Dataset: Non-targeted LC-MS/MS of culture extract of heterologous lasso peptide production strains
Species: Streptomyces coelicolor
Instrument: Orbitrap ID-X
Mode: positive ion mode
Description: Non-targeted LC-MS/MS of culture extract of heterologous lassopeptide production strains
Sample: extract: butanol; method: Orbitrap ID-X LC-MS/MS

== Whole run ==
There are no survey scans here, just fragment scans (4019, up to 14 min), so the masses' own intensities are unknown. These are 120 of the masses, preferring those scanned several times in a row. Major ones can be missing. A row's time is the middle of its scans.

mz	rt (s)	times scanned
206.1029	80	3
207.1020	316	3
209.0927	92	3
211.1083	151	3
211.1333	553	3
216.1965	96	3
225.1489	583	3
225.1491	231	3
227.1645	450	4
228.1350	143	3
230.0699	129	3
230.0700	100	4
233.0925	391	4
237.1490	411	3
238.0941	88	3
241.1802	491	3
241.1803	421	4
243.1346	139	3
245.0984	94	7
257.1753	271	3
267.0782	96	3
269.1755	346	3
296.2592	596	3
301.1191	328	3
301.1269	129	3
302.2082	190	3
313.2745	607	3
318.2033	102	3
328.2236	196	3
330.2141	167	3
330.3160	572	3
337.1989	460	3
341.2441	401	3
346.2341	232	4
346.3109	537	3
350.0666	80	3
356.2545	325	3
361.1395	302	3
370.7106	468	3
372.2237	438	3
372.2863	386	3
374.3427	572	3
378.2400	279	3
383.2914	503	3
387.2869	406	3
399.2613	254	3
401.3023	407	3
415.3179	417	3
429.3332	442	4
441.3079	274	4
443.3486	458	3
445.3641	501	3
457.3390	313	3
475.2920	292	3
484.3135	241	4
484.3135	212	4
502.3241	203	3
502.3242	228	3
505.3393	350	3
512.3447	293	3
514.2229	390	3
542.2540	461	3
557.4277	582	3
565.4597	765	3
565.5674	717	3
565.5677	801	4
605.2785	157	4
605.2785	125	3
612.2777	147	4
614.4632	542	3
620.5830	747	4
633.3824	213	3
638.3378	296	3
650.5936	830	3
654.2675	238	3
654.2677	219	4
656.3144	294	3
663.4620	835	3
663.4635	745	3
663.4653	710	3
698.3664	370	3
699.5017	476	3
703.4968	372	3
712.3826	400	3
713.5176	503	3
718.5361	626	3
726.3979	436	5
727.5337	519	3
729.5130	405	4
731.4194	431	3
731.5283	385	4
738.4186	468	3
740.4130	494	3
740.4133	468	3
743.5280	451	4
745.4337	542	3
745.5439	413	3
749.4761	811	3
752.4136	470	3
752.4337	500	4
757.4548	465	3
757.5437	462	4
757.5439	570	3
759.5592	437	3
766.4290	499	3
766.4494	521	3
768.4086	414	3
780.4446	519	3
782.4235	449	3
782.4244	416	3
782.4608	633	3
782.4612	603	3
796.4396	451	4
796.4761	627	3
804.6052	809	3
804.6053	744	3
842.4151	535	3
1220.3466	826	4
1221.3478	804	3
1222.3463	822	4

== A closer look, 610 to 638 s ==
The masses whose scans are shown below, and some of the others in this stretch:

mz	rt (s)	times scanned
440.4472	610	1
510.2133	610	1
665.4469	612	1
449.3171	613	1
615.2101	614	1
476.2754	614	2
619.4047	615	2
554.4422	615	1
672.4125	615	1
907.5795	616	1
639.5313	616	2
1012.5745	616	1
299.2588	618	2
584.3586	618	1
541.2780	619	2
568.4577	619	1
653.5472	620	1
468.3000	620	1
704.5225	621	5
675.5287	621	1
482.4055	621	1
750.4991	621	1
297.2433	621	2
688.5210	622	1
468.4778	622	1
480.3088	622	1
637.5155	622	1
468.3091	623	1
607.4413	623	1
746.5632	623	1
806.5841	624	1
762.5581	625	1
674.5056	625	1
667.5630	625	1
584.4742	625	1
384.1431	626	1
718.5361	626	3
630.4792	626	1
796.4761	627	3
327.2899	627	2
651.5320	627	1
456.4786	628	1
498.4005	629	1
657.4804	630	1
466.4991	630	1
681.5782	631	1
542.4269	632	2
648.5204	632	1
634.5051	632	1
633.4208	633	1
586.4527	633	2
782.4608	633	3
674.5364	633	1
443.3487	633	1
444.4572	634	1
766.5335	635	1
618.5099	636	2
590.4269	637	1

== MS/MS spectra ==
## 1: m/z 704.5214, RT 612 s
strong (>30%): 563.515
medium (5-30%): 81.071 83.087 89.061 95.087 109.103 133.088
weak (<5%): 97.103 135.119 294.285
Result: Ion formula C38H75NO8P+; adduct and structure open. Estimated probability 0.91.
Peak formulas, by exact mass: 563.515: C33H72O4P+

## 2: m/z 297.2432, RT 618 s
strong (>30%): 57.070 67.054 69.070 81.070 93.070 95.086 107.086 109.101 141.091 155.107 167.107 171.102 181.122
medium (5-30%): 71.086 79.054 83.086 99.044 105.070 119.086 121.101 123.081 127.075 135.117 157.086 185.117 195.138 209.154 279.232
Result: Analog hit: FA 18:2 | [M+H-H2O]+ | delta +34.0055 | +H2O2. Ion formula C18H33O3+. Probably two hydroxyls across a double bond; the site is not known. The scaffold is a hypothesis.
Peak formulas, by exact mass: 209.154: C13H21O2+ | 195.138: C12H19O2+ | 181.122: C11H17O2+ | 171.102: C9H15O3+ | 167.107: C10H15O2+ | 157.086: C8H13O3+ | 155.107: C9H15O2+ | 141.091: C8H13O2+ | 135.117: C10H15+ | 127.075: C7H11O2+ | 123.081: C8H11O+ | 121.101: C9H13+ | 119.086: C9H11+ | 109.101: C8H13+ | 107.086: C8H11+ | 105.070: C8H9+ | 99.044: C5H7O2+ | 95.086: C7H11+ | 93.070: C7H9+ | 83.086: C6H11+ | 81.070: C6H9+ | 79.054: C6H7+ | 71.086: C5H11+ | 69.070: C5H9+ | 67.054: C5H7+ | 57.070: C4H9+

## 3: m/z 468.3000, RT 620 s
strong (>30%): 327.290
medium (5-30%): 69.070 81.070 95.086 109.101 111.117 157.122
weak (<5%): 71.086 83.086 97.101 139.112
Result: By mass alone: 157.122 C9H17O2+, 111.117 C8H15+, 109.101 C8H13+, 95.086 C7H11+, 81.070 C6H9+, 69.070 C5H9+. Formula candidates: C22H46NO7S+ 0.36. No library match.

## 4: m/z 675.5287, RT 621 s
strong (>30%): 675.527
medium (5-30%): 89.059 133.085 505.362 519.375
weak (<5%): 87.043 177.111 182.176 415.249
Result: By mass alone: 89.059 C4H9O2+, 87.043 C4H7O2+. Commonly read as 89.059 (polyethylene glycol unit), though other structures fit. Formula: undetermined. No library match.

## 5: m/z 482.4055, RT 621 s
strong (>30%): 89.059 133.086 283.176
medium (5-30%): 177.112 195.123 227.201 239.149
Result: Ion C25H56NO7+, likely [M+NH4]+ of C25H52O7; structure open. Estimated probability 0.88. Class: Organooxygen compounds.
Structure candidates for C25H52O7 [M+NH4]+, most likely first: 27% CCCCCCCCCCCCCOCCOCCOCCOCCOCCOCCO | 8% CCCCCCCCCCCC(C)OCCOCCOCCOCCOCCOCCO (in silico) | 65% not listed
Peak formulas, by exact mass: 283.176: C12H27O7+ | 239.149: C10H23O6+ | 227.201: C14H27O2+ | 195.123: C8H19O5+

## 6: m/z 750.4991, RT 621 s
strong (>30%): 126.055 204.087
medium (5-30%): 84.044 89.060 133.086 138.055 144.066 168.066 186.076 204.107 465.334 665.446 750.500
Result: By mass alone: 168.066 C8H10NO3+, 144.066 C6H10NO3+, 138.055 C7H8NO2+, 133.086 C6H13O3+, 126.055 C6H8NO2+, 89.060 C4H9O2+, 84.044 C4H6NO+. Formula candidates: C42H74NO6P2+ 0.35. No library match.

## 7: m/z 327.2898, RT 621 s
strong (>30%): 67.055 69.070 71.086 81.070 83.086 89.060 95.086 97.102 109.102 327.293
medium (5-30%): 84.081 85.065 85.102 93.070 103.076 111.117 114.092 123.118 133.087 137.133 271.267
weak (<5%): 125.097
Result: Ion formula C20H39O3+; adduct and structure open. Estimated probability 1.00.
Peak formulas, by exact mass: 327.293: precursor | 137.133: C10H17+ | 125.097: C8H13O+ | 123.118: C9H15+ | 111.117: C8H15+ | 109.102: C8H13+ | 103.076: C5H11O2+ | 97.102: C7H13+ | 95.086: C7H11+ | 93.070: C7H9+ | 85.102: C6H13+ | 85.065: C5H9O+ | 83.086: C6H11+ | 81.070: C6H9+ | 71.086: C5H11+ | 69.070: C5H9+ | 67.055: C5H7+

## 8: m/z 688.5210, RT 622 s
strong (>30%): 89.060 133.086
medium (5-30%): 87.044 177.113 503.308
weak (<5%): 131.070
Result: Ion C34H74NO12+, likely [M+NH4]+ of C34H70O12; structure open. Estimated probability 0.89.
Structure candidates for C34H70O12 [M+NH4]+, most likely first: 36% CCCCCCCCCCCCOCCOCCOCCOCCOCCOCCOCCOCCOCCOCCOCCO | 4% CCCCCCCCCCC(C)OCCOCCOCCOCCOCCOCCOCCOCCOCCOCCOCCO (in silico) | 60% not listed
Peak formulas, by exact mass: 503.308: C22H47O12+ | 177.113: C8H17O4+ | 133.086: C6H13O3+ | 131.070: C6H11O3+ | 89.060: C4H9O2+ | 87.044: C4H7O2+

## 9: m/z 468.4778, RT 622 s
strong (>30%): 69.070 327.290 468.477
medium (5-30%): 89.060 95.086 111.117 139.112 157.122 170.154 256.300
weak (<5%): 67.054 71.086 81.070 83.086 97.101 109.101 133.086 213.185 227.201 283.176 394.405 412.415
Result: By mass alone: 170.154 C10H20NO+, 157.122 C9H17O2+, 139.112 C9H15O+, 133.086 C6H13O3+, 111.117 C8H15+, 109.101 C8H13+, 97.101 C7H13+, 95.086 C7H11+, 89.060 C4H9O2+, 83.086 C6H11+, 81.070 C6H9+, 71.086 C5H11+, 69.070 C5H9+. Formula: undetermined. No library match.

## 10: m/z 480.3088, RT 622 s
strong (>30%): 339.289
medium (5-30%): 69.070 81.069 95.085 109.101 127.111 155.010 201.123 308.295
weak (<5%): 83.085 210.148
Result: LPE 18:1, C23H46NO7P, [M+H]+; lysophosphatidylethanolamine by its class-specific fragments.
Peak formulas, by exact mass: 339.289: C21H39O3+ | 308.295: C20H38NO+ | 210.148: C12H20NO2+ | 155.010: C3H8O5P+ | 127.111: C8H15O+ | 109.101: C8H13+ | 95.085: C7H11+ | 83.085: C6H11+ | 81.069: C6H9+ | 69.070: C5H9+

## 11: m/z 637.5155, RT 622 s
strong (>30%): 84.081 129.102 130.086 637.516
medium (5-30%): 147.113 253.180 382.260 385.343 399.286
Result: Ion formula probably C37H69N2O6+. Estimated probability 0.58.
Peak formulas, by exact mass: 637.516: precursor | 399.286: C21H39N2O5+ | 385.343: C22H45N2O3+ | 382.260: C21H36NO5+ | 253.180: C15H25O3+ | 147.113: C6H15N2O2+ | 130.086: C6H12NO2+ | 129.102: C6H13N2O+ | 84.081: C5H10N+

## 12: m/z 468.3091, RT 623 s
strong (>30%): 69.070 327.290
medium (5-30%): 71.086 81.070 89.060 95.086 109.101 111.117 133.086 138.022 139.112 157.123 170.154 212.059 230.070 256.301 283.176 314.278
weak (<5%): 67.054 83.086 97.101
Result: Fragments are those of a lysophosphatidylethanolamine. Mass fits LPE 17:0, C22H46NO7P, as [M+H]+.
Peak formulas, by exact mass: 327.290: C20H39O3+ | 256.301: C17H38N+ | 230.070: C10H15O4P+• | 170.154: C10H20NO+ | 157.123: C9H17O2+ | 139.112: C9H15O+ | 133.086: C6H13O3+ | 111.117: C8H15+ | 109.101: C8H13+ | 97.101: C7H13+ | 95.086: C7H11+ | 89.060: C4H9O2+ | 83.086: C6H11+ | 81.070: C6H9+ | 71.086: C5H11+ | 69.070: C5H9+ | 67.054: C5H7+

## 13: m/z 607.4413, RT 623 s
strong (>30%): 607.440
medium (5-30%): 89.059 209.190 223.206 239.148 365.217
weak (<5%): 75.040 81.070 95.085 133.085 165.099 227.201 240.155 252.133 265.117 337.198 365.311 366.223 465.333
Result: By mass alone: 95.085 C7H11+, 89.059 C4H9O2+, 81.070 C6H9+. Commonly read as 89.059 (polyethylene glycol unit), though other structures fit. Formula: undetermined. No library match.

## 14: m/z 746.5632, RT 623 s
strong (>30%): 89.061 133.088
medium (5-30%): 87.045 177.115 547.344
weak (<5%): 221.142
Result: Ion formula probably C37H80NO13+.

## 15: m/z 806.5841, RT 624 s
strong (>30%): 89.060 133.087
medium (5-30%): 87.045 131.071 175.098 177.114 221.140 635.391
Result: By mass alone: 89.060 C4H9O2+, 87.045 C4H7O2+. Commonly read as 89.060 (polyethylene glycol unit), though other structures fit. Formula: undetermined. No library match.

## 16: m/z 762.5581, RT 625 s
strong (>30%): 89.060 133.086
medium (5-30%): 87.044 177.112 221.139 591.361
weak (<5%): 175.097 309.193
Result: Ion formula probably C37H80NO14+. Estimated probability 0.62. Class: Organooxygen compounds.
Structure candidates for C37H76O14 [M+NH4]+, most likely first: 49% CCCCCCCCCCCOCCOCCOCCOCCOCCOCCOCCOCCOCCOCCOCCOCCOCCO | 51% not listed
Peak formulas, by exact mass: 591.361: C26H55O14+ | 221.139: C10H21O5+ | 177.112: C8H17O4+ | 175.097: C8H15O4+ | 133.086: C6H13O3+ | 89.060: C4H9O2+ | 87.044: C4H7O2+

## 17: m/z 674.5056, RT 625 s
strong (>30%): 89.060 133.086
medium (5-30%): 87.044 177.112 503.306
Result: Ion C33H72NO12+, likely [M+NH4]+ of C33H68O12; structure open. Estimated probability 0.95.
Structure candidates for C33H68O12 [M+NH4]+, most likely first: 26% CCCCCCCCCCCOCCOCCOCCOCCOCCOCCOCCOCCOCCOCCOCCO | 4% CCCCCCCCCC(C)OCCOCCOCCOCCOCCOCCOCCOCCOCCOCCOCCO (in silico) | 70% not listed
Peak formulas, by exact mass: 503.306: C22H47O12+ | 177.112: C8H17O4+ | 133.086: C6H13O3+ | 89.060: C4H9O2+ | 87.044: C4H7O2+

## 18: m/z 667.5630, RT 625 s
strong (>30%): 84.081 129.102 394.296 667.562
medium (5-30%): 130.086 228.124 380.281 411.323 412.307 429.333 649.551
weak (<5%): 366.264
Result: Ion C39H75N2O6+, likely [M+H]+ of C39H74N2O6; structure open. Estimated probability 0.92.
Peak formulas, by exact mass: 667.562: precursor | 649.551: C39H73N2O5+ | 429.333: C23H45N2O5+ | 412.307: C23H42NO5+ | 411.323: C23H43N2O4+ | 394.296: C23H40NO4+ | 380.281: C22H38NO4+ | 366.264: C21H36NO4+ | 228.124: C11H18NO4+ | 130.086: C6H12NO2+ | 129.102: C6H13N2O+ | 84.081: C5H10N+

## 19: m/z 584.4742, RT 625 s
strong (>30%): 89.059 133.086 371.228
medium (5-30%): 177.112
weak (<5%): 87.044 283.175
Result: Tentatively CCCCCCCCCCCCCCOCCOCCOCCOCCOCCOCCOCCOCCO or a related isomer (C30H62O9, [M+NH4]+). Estimated probability 0.60.
Peak formulas, by exact mass: 371.228: C16H35O9+ | 283.175: C12H27O7+ | 177.112: C8H17O4+ | 133.086: C6H13O3+ | 89.059: C4H9O2+ | 87.044: C4H7O2+

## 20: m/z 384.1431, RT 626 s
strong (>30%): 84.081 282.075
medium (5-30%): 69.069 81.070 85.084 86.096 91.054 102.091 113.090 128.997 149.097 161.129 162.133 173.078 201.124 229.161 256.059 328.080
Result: CCCCOC(=O)C(C)Oc1ccc(Oc2ccc(C(F)(F)F)cn2)cc1; C19H20F3NO4, [M+H]+. No standard was run. Estimated probability 0.95.
Structure candidates for C19H20F3NO4 [M+H]+, most likely first: 95% CCCCOC(=O)C(C)Oc1ccc(Oc2ccc(C(F)(F)F)cn2)cc1 | 5% not listed
Peak formulas, by exact mass: 328.080: C15H13F3NO4+ (piece *OC(=O)C(C)Oc1ccc(Oc2ccc(C(F)(F)F)cn2)cc1) | 256.059: C12H9F3NO2+ (piece *Oc1ccc(Oc2ccc(C(F)(F)F)cn2)cc1) | 102.091: C5H12NO+ | 91.054: C7H7+ | 86.096: C5H12N+ | 84.081: C5H10N+ | 81.070: C6H9+ | 69.069: C5H9+

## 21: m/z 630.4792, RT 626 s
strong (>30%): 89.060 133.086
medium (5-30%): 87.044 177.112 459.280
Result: Ion C31H68NO11+, likely [M+NH4]+ of C31H64O11; structure open. Estimated probability 0.99.
Structure candidates for C31H64O11 [M+NH4]+, most likely first: 13% CCCCCCCCCCCOCCOCCOCCOCCOCCOCCOCCOCCOCCOCCO | 3% CCCCCCCCCC(C)OCCOCCOCCOCCOCCOCCOCCOCCOCCOCCO (in silico) | 84% not listed
Peak formulas, by exact mass: 459.280: C20H43O11+ | 177.112: C8H17O4+ | 133.086: C6H13O3+ | 89.060: C4H9O2+ | 87.044: C4H7O2+

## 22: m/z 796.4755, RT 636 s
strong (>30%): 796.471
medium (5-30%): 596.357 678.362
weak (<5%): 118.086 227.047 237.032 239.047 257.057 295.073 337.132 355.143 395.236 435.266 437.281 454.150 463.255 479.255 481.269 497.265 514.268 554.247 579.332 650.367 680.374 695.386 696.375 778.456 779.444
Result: By mass alone: 118.086 C5H12NO2+. Formula: undetermined. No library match.

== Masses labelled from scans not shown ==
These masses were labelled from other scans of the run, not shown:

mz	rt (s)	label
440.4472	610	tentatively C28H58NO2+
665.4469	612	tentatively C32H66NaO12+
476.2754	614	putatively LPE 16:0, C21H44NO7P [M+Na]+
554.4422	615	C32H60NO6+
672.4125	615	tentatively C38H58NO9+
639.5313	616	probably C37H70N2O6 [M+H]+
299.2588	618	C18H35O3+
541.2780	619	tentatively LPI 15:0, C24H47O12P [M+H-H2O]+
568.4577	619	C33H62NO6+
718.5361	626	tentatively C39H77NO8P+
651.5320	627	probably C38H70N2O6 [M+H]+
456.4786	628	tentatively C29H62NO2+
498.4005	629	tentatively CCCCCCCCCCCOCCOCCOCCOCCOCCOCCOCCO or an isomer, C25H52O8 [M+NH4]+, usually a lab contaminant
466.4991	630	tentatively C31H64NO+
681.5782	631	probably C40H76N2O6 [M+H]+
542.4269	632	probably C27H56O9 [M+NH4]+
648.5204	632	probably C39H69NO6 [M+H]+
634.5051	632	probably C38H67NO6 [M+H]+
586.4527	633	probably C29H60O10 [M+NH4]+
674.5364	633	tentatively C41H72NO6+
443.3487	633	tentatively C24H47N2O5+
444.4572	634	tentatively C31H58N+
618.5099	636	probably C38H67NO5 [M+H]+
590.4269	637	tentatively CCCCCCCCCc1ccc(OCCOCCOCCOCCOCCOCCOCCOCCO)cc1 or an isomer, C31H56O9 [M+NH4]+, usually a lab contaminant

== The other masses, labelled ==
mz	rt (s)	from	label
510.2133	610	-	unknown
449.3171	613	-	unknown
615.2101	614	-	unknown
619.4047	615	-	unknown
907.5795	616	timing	probably [2M+H]+ of the molecule that gives 476.2754 (putatively LPE 16:0)
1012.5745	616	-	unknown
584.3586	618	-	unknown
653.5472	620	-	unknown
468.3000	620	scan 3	unknown
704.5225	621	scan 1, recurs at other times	C38H75NO8P+ (perhaps background, or a peak's tail)
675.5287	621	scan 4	unknown
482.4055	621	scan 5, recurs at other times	probably C25H52O7 [M+NH4]+ (perhaps background, or a peak's tail)
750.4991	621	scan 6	unknown
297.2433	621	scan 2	C18H33O3+
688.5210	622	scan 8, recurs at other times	probably C34H70O12 [M+NH4]+ (perhaps background, or a peak's tail)
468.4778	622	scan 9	unknown
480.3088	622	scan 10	LPE 18:1, C23H46NO7P [M+H]+
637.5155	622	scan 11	tentatively C37H69N2O6+
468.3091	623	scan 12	LPE 17:0, C22H46NO7P [M+H]+
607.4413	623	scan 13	unknown
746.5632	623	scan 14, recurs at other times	tentatively C37H80NO13+ (perhaps background, or a peak's tail)
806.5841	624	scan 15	unknown
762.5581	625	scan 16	tentatively C37H80NO14+
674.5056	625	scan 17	probably C33H68O12 [M+NH4]+
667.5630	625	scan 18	probably C39H74N2O6 [M+H]+
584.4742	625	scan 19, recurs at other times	tentatively CCCCCCCCCCCCCCOCCOCCOCCOCCOCCOCCOCCOCCO or an isomer, C30H62O9 [M+NH4]+, usually a lab contaminant (perhaps background, or a peak's tail)
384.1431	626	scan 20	CCCCOC(=O)C(C)Oc1ccc(Oc2ccc(C(F)(F)F)cn2)cc1, C19H20F3NO4 [M+H]+
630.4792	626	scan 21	probably C31H64O11 [M+NH4]+
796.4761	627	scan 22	unknown
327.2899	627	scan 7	C20H39O3+
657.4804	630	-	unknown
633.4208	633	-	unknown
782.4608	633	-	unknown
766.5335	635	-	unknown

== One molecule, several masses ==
- At 614 s, 2 masses probably come from one molecule, putatively LPE 16:0 (C21H44NO7P): 476.2754 [M+Na]+ and 907.5795 [2M+H]+.